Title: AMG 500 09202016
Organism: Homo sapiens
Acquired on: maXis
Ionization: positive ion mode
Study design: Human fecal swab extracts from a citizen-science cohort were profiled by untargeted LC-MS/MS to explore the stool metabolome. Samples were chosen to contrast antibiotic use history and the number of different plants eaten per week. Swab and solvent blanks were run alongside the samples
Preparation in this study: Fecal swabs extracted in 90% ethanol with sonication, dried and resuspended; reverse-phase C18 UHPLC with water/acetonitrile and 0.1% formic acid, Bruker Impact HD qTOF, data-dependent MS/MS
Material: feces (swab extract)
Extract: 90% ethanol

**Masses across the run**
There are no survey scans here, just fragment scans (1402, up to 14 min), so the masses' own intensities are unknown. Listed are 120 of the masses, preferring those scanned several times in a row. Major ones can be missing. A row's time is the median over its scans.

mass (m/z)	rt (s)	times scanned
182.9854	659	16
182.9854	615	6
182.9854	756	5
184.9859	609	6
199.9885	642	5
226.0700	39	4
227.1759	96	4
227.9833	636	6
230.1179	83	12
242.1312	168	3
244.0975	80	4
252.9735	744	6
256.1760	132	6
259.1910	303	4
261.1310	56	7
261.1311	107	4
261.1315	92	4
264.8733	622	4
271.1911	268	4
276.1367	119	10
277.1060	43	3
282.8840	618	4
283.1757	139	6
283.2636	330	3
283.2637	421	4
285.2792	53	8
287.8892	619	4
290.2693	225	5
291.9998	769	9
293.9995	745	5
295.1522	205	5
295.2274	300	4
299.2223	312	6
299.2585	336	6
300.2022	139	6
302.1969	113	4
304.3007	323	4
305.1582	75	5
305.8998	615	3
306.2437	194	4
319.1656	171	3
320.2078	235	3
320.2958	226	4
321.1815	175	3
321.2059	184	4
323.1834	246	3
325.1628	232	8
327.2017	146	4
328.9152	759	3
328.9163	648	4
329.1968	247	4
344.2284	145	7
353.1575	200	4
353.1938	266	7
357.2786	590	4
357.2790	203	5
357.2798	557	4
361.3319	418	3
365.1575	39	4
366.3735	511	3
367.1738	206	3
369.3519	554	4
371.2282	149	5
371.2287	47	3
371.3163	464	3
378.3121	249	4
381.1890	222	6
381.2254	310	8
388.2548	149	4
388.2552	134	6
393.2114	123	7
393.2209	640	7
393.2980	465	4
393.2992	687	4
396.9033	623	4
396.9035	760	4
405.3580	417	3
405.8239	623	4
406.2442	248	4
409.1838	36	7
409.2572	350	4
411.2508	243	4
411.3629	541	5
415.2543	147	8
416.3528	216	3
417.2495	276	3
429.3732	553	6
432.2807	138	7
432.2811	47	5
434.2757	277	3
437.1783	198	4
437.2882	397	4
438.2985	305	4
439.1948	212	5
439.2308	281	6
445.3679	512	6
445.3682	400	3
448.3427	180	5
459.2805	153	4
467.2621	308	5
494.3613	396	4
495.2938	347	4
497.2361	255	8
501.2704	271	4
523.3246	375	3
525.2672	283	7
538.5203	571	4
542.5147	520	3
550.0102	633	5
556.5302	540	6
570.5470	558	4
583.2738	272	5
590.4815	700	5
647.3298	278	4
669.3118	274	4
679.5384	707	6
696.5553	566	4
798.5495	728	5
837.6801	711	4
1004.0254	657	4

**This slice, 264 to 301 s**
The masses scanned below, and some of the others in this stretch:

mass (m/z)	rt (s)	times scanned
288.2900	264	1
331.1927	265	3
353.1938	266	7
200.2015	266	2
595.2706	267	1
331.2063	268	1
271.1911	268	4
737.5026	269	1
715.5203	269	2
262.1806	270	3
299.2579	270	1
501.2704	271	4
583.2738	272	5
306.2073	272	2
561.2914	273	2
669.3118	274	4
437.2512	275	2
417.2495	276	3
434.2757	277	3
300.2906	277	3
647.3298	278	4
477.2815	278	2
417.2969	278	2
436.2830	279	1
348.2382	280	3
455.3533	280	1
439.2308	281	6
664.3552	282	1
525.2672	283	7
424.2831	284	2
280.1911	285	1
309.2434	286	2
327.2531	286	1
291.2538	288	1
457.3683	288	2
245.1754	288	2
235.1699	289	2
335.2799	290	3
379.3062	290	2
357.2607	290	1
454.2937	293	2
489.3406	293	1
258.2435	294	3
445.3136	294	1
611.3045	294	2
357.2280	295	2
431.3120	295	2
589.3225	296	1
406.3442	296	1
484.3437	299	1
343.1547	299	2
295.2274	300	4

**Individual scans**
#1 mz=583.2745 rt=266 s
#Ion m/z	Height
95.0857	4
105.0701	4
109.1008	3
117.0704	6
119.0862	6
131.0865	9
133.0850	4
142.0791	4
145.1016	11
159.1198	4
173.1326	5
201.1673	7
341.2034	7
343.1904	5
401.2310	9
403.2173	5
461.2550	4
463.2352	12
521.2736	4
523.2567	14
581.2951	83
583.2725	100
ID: Low-mass fragments fit 173.1326 C13H17+, 145.1016 C11H13+, 117.0704 C9H9+. Formula: undetermined. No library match.

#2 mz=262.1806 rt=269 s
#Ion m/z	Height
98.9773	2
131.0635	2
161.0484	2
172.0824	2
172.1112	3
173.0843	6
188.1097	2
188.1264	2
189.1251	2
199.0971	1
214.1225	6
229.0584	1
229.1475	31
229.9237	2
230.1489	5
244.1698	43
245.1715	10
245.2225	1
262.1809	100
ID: Likely formula C16H23NO2 ([M+H]+, ion C16H24NO2+). A better scan would help confirm this. Estimated probability 0.82.
Peak formulas, by exact mass: 172.1112 C12H14N+; 173.0843 C11H11NO+•; 214.1225 C14H16NO+; 244.1698 C16H22NO+; 262.1809 precursor

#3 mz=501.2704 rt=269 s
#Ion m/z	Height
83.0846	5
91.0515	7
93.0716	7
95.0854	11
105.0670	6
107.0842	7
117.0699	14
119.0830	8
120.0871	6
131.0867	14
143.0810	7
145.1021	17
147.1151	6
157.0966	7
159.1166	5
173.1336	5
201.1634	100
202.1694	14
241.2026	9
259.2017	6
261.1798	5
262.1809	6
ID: Ion formula probably C25H41O10+. A better scan would help confirm this. Estimated probability 0.89.
Peak formulas, by exact mass: 83.0846 C6H11+; 95.0854 C7H11+; 117.0699 C9H9+; 145.1021 C11H13+; 159.1166 C12H15+; 201.1634 C15H21+

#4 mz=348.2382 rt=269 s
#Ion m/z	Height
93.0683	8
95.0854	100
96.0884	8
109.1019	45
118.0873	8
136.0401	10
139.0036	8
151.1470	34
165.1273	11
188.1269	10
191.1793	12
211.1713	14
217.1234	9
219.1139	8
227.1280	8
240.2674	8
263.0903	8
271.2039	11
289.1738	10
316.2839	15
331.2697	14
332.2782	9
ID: Ion formula probably C17H34NO6+. Estimated probability 0.80.
Peak formulas, by exact mass: 95.0854 C7H11+; 109.1019 C8H13+; 165.1273 C11H17O+; 191.1793 C14H23+

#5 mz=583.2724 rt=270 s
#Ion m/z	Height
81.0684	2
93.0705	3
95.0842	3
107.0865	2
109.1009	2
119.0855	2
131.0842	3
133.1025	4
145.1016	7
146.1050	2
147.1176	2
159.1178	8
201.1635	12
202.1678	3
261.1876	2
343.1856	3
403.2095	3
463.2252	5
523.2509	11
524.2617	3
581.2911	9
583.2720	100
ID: Likely formula C27H44O12 ([M+Na]+, ion C27H44NaO12+). This ion alone may not settle the call. Estimated probability 0.80.
Peak formulas, by exact mass: 93.0705 C7H9+; 107.0865 C8H11+; 109.1009 C8H13+; 119.0855 C9H11+; 145.1016 C11H13+; 147.1176 C11H15+; 159.1178 C12H15+; 201.1635 C15H21+; 403.2095 C21H32NaO6+; 523.2509 C25H40NaO10+; 524.2617 C27H40O10+•; 583.2720 precursor

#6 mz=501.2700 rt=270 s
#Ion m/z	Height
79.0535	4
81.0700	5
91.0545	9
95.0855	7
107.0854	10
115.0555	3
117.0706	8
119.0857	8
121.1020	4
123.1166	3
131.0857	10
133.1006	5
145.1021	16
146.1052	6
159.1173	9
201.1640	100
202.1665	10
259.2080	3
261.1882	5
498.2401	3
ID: Likely formula C25H40O10 ([M+H]+, ion C25H41O10+). Estimated probability 0.80.
Peak formulas, by exact mass: 79.0535 C6H7+; 81.0700 C6H9+; 91.0545 C7H7+; 95.0855 C7H11+; 107.0854 C8H11+; 117.0706 C9H9+; 119.0857 C9H11+; 131.0857 C10H11+; 133.1006 C10H13+; 145.1021 C11H13+; 159.1173 C12H15+; 201.1640 C15H21+

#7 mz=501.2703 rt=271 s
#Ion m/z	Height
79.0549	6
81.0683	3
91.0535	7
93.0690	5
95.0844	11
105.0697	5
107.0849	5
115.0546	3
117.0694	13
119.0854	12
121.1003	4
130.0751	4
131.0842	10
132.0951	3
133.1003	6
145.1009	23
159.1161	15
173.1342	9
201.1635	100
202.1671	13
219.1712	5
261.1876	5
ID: Ion formula probably C25H41O10+. Estimated probability 0.88.
Peak formulas, by exact mass: 79.0549 C6H7+; 91.0535 C7H7+; 93.0690 C7H9+; 105.0697 C8H9+; 107.0849 C8H11+; 117.0694 C9H9+; 119.0854 C9H11+; 133.1003 C10H13+; 145.1009 C11H13+; 159.1161 C12H15+; 201.1635 C15H21+

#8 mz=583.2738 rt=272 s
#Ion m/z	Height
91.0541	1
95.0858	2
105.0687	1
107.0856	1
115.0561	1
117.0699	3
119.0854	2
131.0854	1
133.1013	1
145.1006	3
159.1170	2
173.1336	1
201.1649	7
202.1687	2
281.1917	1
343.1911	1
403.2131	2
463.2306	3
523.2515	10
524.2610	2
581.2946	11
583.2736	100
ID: Ion formula probably C27H44NaO12+. This ion alone may not settle the call. Estimated probability 0.61.
Peak formulas, by exact mass: 91.0541 C7H7+; 95.0858 C7H11+; 107.0856 C8H11+; 117.0699 C9H9+; 119.0854 C9H11+; 131.0854 C10H11+; 133.1013 C10H13+; 145.1006 C11H13+; 159.1170 C12H15+; 463.2306 C23H36NaO8+; 523.2515 C25H40NaO10+; 583.2736 precursor

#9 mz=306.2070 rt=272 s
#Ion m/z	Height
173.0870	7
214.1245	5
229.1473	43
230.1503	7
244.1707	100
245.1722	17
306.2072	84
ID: Ion formula probably C18H28NO3+. A better scan would help confirm this.

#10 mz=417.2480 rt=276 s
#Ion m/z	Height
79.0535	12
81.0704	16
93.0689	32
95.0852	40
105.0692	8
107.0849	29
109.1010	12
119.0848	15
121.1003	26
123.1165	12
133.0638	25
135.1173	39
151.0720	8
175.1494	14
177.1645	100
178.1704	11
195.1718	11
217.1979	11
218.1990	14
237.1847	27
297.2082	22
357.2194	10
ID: Likely formula C21H36O8 ([M+H]+, ion C21H37O8+). Estimated probability 0.95.
Peak formulas, by exact mass: 79.0535 C6H7+; 81.0704 C6H9+; 93.0689 C7H9+; 95.0852 C7H11+; 105.0692 C8H9+; 107.0849 C8H11+; 109.1010 C8H13+; 119.0848 C9H11+; 121.1003 C9H13+; 123.1165 C9H15+; 133.0638 C9H9O+; 135.1173 C10H15+; 177.1645 C13H21+; 237.1847 C15H25O2+

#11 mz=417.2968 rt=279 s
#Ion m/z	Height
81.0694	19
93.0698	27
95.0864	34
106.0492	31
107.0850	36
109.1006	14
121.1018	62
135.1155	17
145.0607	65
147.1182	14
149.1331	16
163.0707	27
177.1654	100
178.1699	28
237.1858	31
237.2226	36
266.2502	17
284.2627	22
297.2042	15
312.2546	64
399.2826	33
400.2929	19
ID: Likely formula C21H40N2O6 ([M+H]+, ion C21H41N2O6+). Estimated probability 0.94. Likely class: Carboxylic acids and derivatives.
Structure candidates for C21H40N2O6 [M+H]+, most likely first: CCCCCCCCCCCCCC(O)CC(=O)NCC(=O)NC(CO)C(=O)O (in silico) (11%); CC(C)CCCCCCCCCCC(O)CC(=O)NCC(=O)NC(CO)C(=O)O (in silico) (5%); something else (84%)
Peak formulas, by exact mass: 81.0694 C6H9+; 93.0698 C7H9+; 95.0864 C7H11+; 106.0492 C3H8NO3+; 107.0850 C8H11+; 109.1006 C8H13+; 121.1018 C9H13+; 145.0607 C5H9N2O3+; 149.1331 C11H17+; 163.0707 C5H11N2O4+; 237.1858 C15H25O2+

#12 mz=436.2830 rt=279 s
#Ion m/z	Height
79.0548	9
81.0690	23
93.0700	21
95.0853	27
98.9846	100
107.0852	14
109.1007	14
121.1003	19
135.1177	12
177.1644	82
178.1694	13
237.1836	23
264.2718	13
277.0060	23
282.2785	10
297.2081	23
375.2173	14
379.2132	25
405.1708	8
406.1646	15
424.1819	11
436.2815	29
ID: Candidate ion formulas, none certain: C21H43NO6P+, score 0.54. The first would be C21H42NO6P as [M+H]+. If C21H43NO6P+: assigned ions: 282.2785 C18H36NO+, 177.1644 C13H21+, 135.1177 C10H15+, 121.1003 C9H13+, 109.1007 C8H13+, 107.0852 C8H11+, 98.9846 H4O4P+, 95.0853 C7H11+, 93.0700 C7H9+, 81.0690 C6H9+, 79.0548 C6H7+. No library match.

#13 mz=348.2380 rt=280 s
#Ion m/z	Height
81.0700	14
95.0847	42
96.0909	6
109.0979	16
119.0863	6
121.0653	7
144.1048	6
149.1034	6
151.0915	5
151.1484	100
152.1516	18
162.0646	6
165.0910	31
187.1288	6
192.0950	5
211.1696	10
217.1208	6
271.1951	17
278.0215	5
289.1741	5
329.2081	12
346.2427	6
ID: Ion formula probably C17H34NO6+. Estimated probability 0.79.
Peak formulas, by exact mass: 81.0700 C6H9+; 95.0847 C7H11+; 119.0863 C9H11+; 121.0653 C8H9O+; 151.1484 C11H19+; 165.0910 C10H13O2+; 211.1696 C13H23O2+

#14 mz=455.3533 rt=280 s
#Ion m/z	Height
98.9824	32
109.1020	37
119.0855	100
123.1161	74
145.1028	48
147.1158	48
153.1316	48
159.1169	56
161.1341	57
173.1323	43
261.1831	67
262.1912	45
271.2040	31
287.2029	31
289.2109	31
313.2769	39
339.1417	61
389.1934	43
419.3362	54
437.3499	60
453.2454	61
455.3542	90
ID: The ion is C30H47O3+. Some main peaks are unassigned, so the spectrum may be mixed.

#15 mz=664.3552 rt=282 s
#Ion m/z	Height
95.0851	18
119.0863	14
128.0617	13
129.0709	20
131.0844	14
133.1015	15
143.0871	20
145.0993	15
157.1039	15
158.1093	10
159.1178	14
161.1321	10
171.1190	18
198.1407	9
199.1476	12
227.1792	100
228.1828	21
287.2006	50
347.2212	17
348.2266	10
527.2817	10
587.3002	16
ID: Low-mass fragments fit 161.1321 C12H17+, 133.1015 C10H13+, 95.0851 C7H11+. Formula: undetermined. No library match.

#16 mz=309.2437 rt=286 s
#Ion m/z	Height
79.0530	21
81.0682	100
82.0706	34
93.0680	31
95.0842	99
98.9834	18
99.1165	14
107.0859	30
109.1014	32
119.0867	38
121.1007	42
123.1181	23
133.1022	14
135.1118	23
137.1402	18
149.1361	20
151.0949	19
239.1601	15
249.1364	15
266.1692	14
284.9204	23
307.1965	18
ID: Ion formula probably C19H33O3+. Some main peaks are unassigned, so the spectrum may be mixed.

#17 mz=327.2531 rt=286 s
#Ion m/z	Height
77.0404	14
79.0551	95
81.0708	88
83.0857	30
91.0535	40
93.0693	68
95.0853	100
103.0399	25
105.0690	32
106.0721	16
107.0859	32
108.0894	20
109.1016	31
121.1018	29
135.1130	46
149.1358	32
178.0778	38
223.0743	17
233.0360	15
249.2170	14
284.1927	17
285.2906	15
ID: The ion is C19H35O4+. This ion alone may not settle the call. Estimated probability 0.94.
Peak formulas, by exact mass: 79.0551 C6H7+; 81.0708 C6H9+; 83.0857 C6H11+; 91.0535 C7H7+; 93.0693 C7H9+; 95.0853 C7H11+; 103.0399 C4H7O3+; 105.0690 C8H9+; 107.0859 C8H11+; 109.1016 C8H13+; 121.1018 C9H13+

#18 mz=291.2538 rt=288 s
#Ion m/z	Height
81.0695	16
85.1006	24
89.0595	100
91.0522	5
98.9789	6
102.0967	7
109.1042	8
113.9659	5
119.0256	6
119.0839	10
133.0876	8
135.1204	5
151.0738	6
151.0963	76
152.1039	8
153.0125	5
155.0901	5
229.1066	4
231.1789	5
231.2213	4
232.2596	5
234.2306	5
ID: Likely formula C16H34O4 ([M+H]+, ion C16H35O4+). Estimated probability 0.97. Likely class: Organooxygen compounds.
Structure candidates for C16H34O4 [M+H]+, most likely first: 2-[2-(2-decoxyethoxy)ethoxy]ethanol, CCCCCCCCCCOCCOCCOCCO (39%); 2-[2-[2-(3-methylnonoxy)ethoxy]ethoxy]ethanol, CCCCCCC(C)CCOCCOCCOCCO (6%); something else (55%)
Peak formulas, by exact mass: 81.0695 C6H9+; 85.1006 C6H13+; 151.0963 C6H15O4+

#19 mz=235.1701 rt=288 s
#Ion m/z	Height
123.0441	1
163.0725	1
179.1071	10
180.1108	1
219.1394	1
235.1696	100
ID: 3,5-Ditert-butyl-4-hydroxybenzaldehyde, CC(C)(C)c1cc(C=O)cc(C(C)(C)C)c1O; C15H22O2, [M+H]+. No standard was run. Estimated probability 0.91.
Structure candidates for C15H22O2 [M+H]+, most likely first: 3,5-Ditert-butyl-4-hydroxybenzaldehyde, CC(C)(C)c1cc(C=O)cc(C(C)(C)C)c1O (91%); 3,5-Di-tert-butylsalicylaldehyde, CC(C)(C)c1cc(C=O)c(O)c(C(C)(C)C)c1 (5%); something else (4%)
Peak formulas, by exact mass: 123.0441 C7H7O2+; 179.1071 C11H15O2+ from *c1cc(C=O)cc(C(C)(C)C)c1O; 235.1696 precursor

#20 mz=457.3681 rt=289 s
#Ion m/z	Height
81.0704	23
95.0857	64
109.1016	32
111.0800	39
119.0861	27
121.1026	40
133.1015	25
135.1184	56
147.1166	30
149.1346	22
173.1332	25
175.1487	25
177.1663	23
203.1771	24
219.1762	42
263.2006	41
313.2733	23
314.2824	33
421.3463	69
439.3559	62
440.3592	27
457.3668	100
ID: The ion is C30H49O3+. Estimated probability 1.00.
Peak formulas, by exact mass: 81.0704 C6H9+; 95.0857 C7H11+; 109.1016 C8H13+; 111.0800 C7H11O+; 119.0861 C9H11+; 133.1015 C10H13+; 147.1166 C11H15+; 173.1332 C13H17+; 175.1487 C13H19+; 263.2006 C17H27O2+; 313.2733 C19H37O3+; 421.3463 C30H45O+; 439.3559 C30H47O2+; 457.3668 precursor

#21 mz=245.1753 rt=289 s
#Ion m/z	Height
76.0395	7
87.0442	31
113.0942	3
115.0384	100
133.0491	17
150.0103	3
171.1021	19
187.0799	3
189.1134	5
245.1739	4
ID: Likely formula C13H24O4 ([M+H]+, ion C13H25O4+). Estimated probability 0.98. Likely class: Fatty Acyls.
Structure candidates for C13H24O4 [M+H]+, most likely first: dibutyl pentanedioate, CCCCOC(=O)CCCC(=O)OCCCC (11%); bis(2-methylpropyl) pentanedioate, CC(C)COC(=O)CCCC(=O)OCC(C)C (9%); dibutyl 2-methylbutanedioate, CCCCOC(=O)CC(C)C(=O)OCCCC (6%); something else (74%)
Peak formulas, by exact mass: 87.0442 C4H7O2+; 115.0384 C5H7O3+; 133.0491 C5H9O4+; 171.1021 C9H15O3+; 245.1739 precursor

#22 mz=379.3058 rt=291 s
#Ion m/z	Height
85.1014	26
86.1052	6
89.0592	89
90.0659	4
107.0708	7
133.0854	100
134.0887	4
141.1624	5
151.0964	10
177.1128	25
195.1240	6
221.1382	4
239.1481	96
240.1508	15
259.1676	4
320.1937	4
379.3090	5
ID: Likely formula C20H42O6 ([M+H]+, ion C20H43O6+). Estimated probability 0.97. Likely class: Organooxygen compounds.
Structure candidates for C20H42O6 [M+H]+, most likely first: 2-[2-[2-[2-(2-decoxyethoxy)ethoxy]ethoxy]ethoxy]ethanol, CCCCCCCCCCOCCOCCOCCOCCOCCO (43%); CCCCCCCCC(C)OCCOCCOCCOCCOCCO (17%); CCCCCCC(C)CCOCCOCCOCCOCCOCCO (4%); something else (36%)
Peak formulas, by exact mass: 85.1014 C6H13+; 89.0592 C4H9O2+; 107.0708 C4H11O3+; 133.0854 C6H13O3+; 151.0964 C6H15O4+; 177.1128 C8H17O4+; 239.1481 C10H23O6+; 379.3090 precursor

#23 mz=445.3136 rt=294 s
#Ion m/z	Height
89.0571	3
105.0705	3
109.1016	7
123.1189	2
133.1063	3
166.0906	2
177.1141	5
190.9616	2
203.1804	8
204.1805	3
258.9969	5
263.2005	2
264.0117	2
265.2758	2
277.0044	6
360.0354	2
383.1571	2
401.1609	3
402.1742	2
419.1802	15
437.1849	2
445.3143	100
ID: The ion is C22H46NaO7+. This ion alone may not settle the call.

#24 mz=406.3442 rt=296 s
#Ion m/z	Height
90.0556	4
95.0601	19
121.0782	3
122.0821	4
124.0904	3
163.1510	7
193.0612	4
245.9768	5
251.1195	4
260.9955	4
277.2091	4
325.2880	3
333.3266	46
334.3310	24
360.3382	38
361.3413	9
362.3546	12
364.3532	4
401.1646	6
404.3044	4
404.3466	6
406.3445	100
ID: Precursor loses CO2 to 362.3546, CH2O2 to 360.3382. Low-mass fragments fit 95.0601 C5H7N2+. Formula: undetermined. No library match.

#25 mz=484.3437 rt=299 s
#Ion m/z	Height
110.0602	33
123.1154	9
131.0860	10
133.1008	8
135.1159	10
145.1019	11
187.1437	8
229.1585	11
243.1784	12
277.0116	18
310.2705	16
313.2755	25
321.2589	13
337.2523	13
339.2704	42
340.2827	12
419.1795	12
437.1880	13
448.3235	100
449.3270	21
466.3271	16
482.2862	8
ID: Ion formula probably C30H46NO4+.

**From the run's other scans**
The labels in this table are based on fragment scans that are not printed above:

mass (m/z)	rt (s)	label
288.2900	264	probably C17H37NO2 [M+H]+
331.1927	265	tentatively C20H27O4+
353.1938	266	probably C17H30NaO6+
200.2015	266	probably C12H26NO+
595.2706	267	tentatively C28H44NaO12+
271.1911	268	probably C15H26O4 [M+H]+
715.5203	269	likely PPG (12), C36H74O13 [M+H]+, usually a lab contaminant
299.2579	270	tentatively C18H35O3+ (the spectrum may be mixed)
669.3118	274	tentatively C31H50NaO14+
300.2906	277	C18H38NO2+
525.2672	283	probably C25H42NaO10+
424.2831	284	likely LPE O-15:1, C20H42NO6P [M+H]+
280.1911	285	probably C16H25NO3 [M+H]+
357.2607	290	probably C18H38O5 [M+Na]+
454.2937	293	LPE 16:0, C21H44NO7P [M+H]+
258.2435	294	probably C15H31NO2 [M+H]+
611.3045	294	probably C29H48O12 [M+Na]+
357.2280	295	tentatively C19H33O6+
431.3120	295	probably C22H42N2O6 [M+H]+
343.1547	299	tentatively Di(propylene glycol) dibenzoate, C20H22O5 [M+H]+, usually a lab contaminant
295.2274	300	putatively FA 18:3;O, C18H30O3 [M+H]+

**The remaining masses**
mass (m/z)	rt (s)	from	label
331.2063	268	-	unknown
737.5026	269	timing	probably [M+Na]+ of the molecule that gives 715.5203 (likely PPG (12)), usually a lab contaminant
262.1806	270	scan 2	probably C16H23NO2 [M+H]+
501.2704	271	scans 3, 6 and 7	probably C25H40O10 [M+H]+
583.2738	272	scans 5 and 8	probably C27H44O12 [M+Na]+
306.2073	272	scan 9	tentatively C18H28NO3+
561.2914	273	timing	probably [M+H]+ of the molecule that gives 583.2738 (C27H44O12)
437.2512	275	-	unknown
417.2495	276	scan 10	probably C21H36O8 [M+H]+
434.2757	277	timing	probably [M+NH4]+ of the molecule that gives 417.2495 (C21H36O8)
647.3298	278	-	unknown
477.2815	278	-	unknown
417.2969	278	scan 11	probably C21H40N2O6 [M+H]+
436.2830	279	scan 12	unknown
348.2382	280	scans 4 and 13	tentatively C17H34NO6+
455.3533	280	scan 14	probably C30H47O3+ (the spectrum may be mixed)
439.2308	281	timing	probably [M+Na]+ of the molecule that gives 417.2495 (C21H36O8)
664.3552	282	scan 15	unknown
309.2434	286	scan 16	tentatively C19H33O3+ (the spectrum may be mixed)
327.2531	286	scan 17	probably C19H35O4+
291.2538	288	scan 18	probably C16H34O4 [M+H]+
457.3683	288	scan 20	C30H49O3+
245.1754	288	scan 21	probably C13H24O4 [M+H]+
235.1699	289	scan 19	3,5-Ditert-butyl-4-hydroxybenzaldehyde, C15H22O2 [M+H]+, usually a lab contaminant
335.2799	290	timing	probably [M+H]+ of the molecule that gives 357.2607 (C18H38O5)
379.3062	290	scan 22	probably C20H42O6 [M+H]+
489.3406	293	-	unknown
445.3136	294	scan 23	probably C22H46NaO7+
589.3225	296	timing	probably [M+H]+ of the molecule that gives 611.3045 (C29H48O12)
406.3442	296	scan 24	unknown
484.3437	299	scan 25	tentatively C30H46NO4+

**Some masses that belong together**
- At 269 s, 2 masses probably come from one molecule, likely PPG (12) (C36H74O13), usually a lab contaminant: 715.5203 [M+H]+ and 737.5026 [M+Na]+.
- At 272 s, 2 masses probably come from one molecule, C27H44O12: 583.2738 [M+Na]+ and 561.2914 [M+H]+.
- At 276 s, 3 masses probably come from one molecule, C21H36O8: 417.2495 [M+H]+, 439.2308 [M+Na]+ and 434.2757 [M+NH4]+.
- At 290 s, 2 masses probably come from one molecule, C18H38O5: 357.2607 [M+Na]+ and 335.2799 [M+H]+.
- At 294 s, 2 masses probably come from one molecule, C29H48O12: 611.3045 [M+Na]+ and 589.3225 [M+H]+.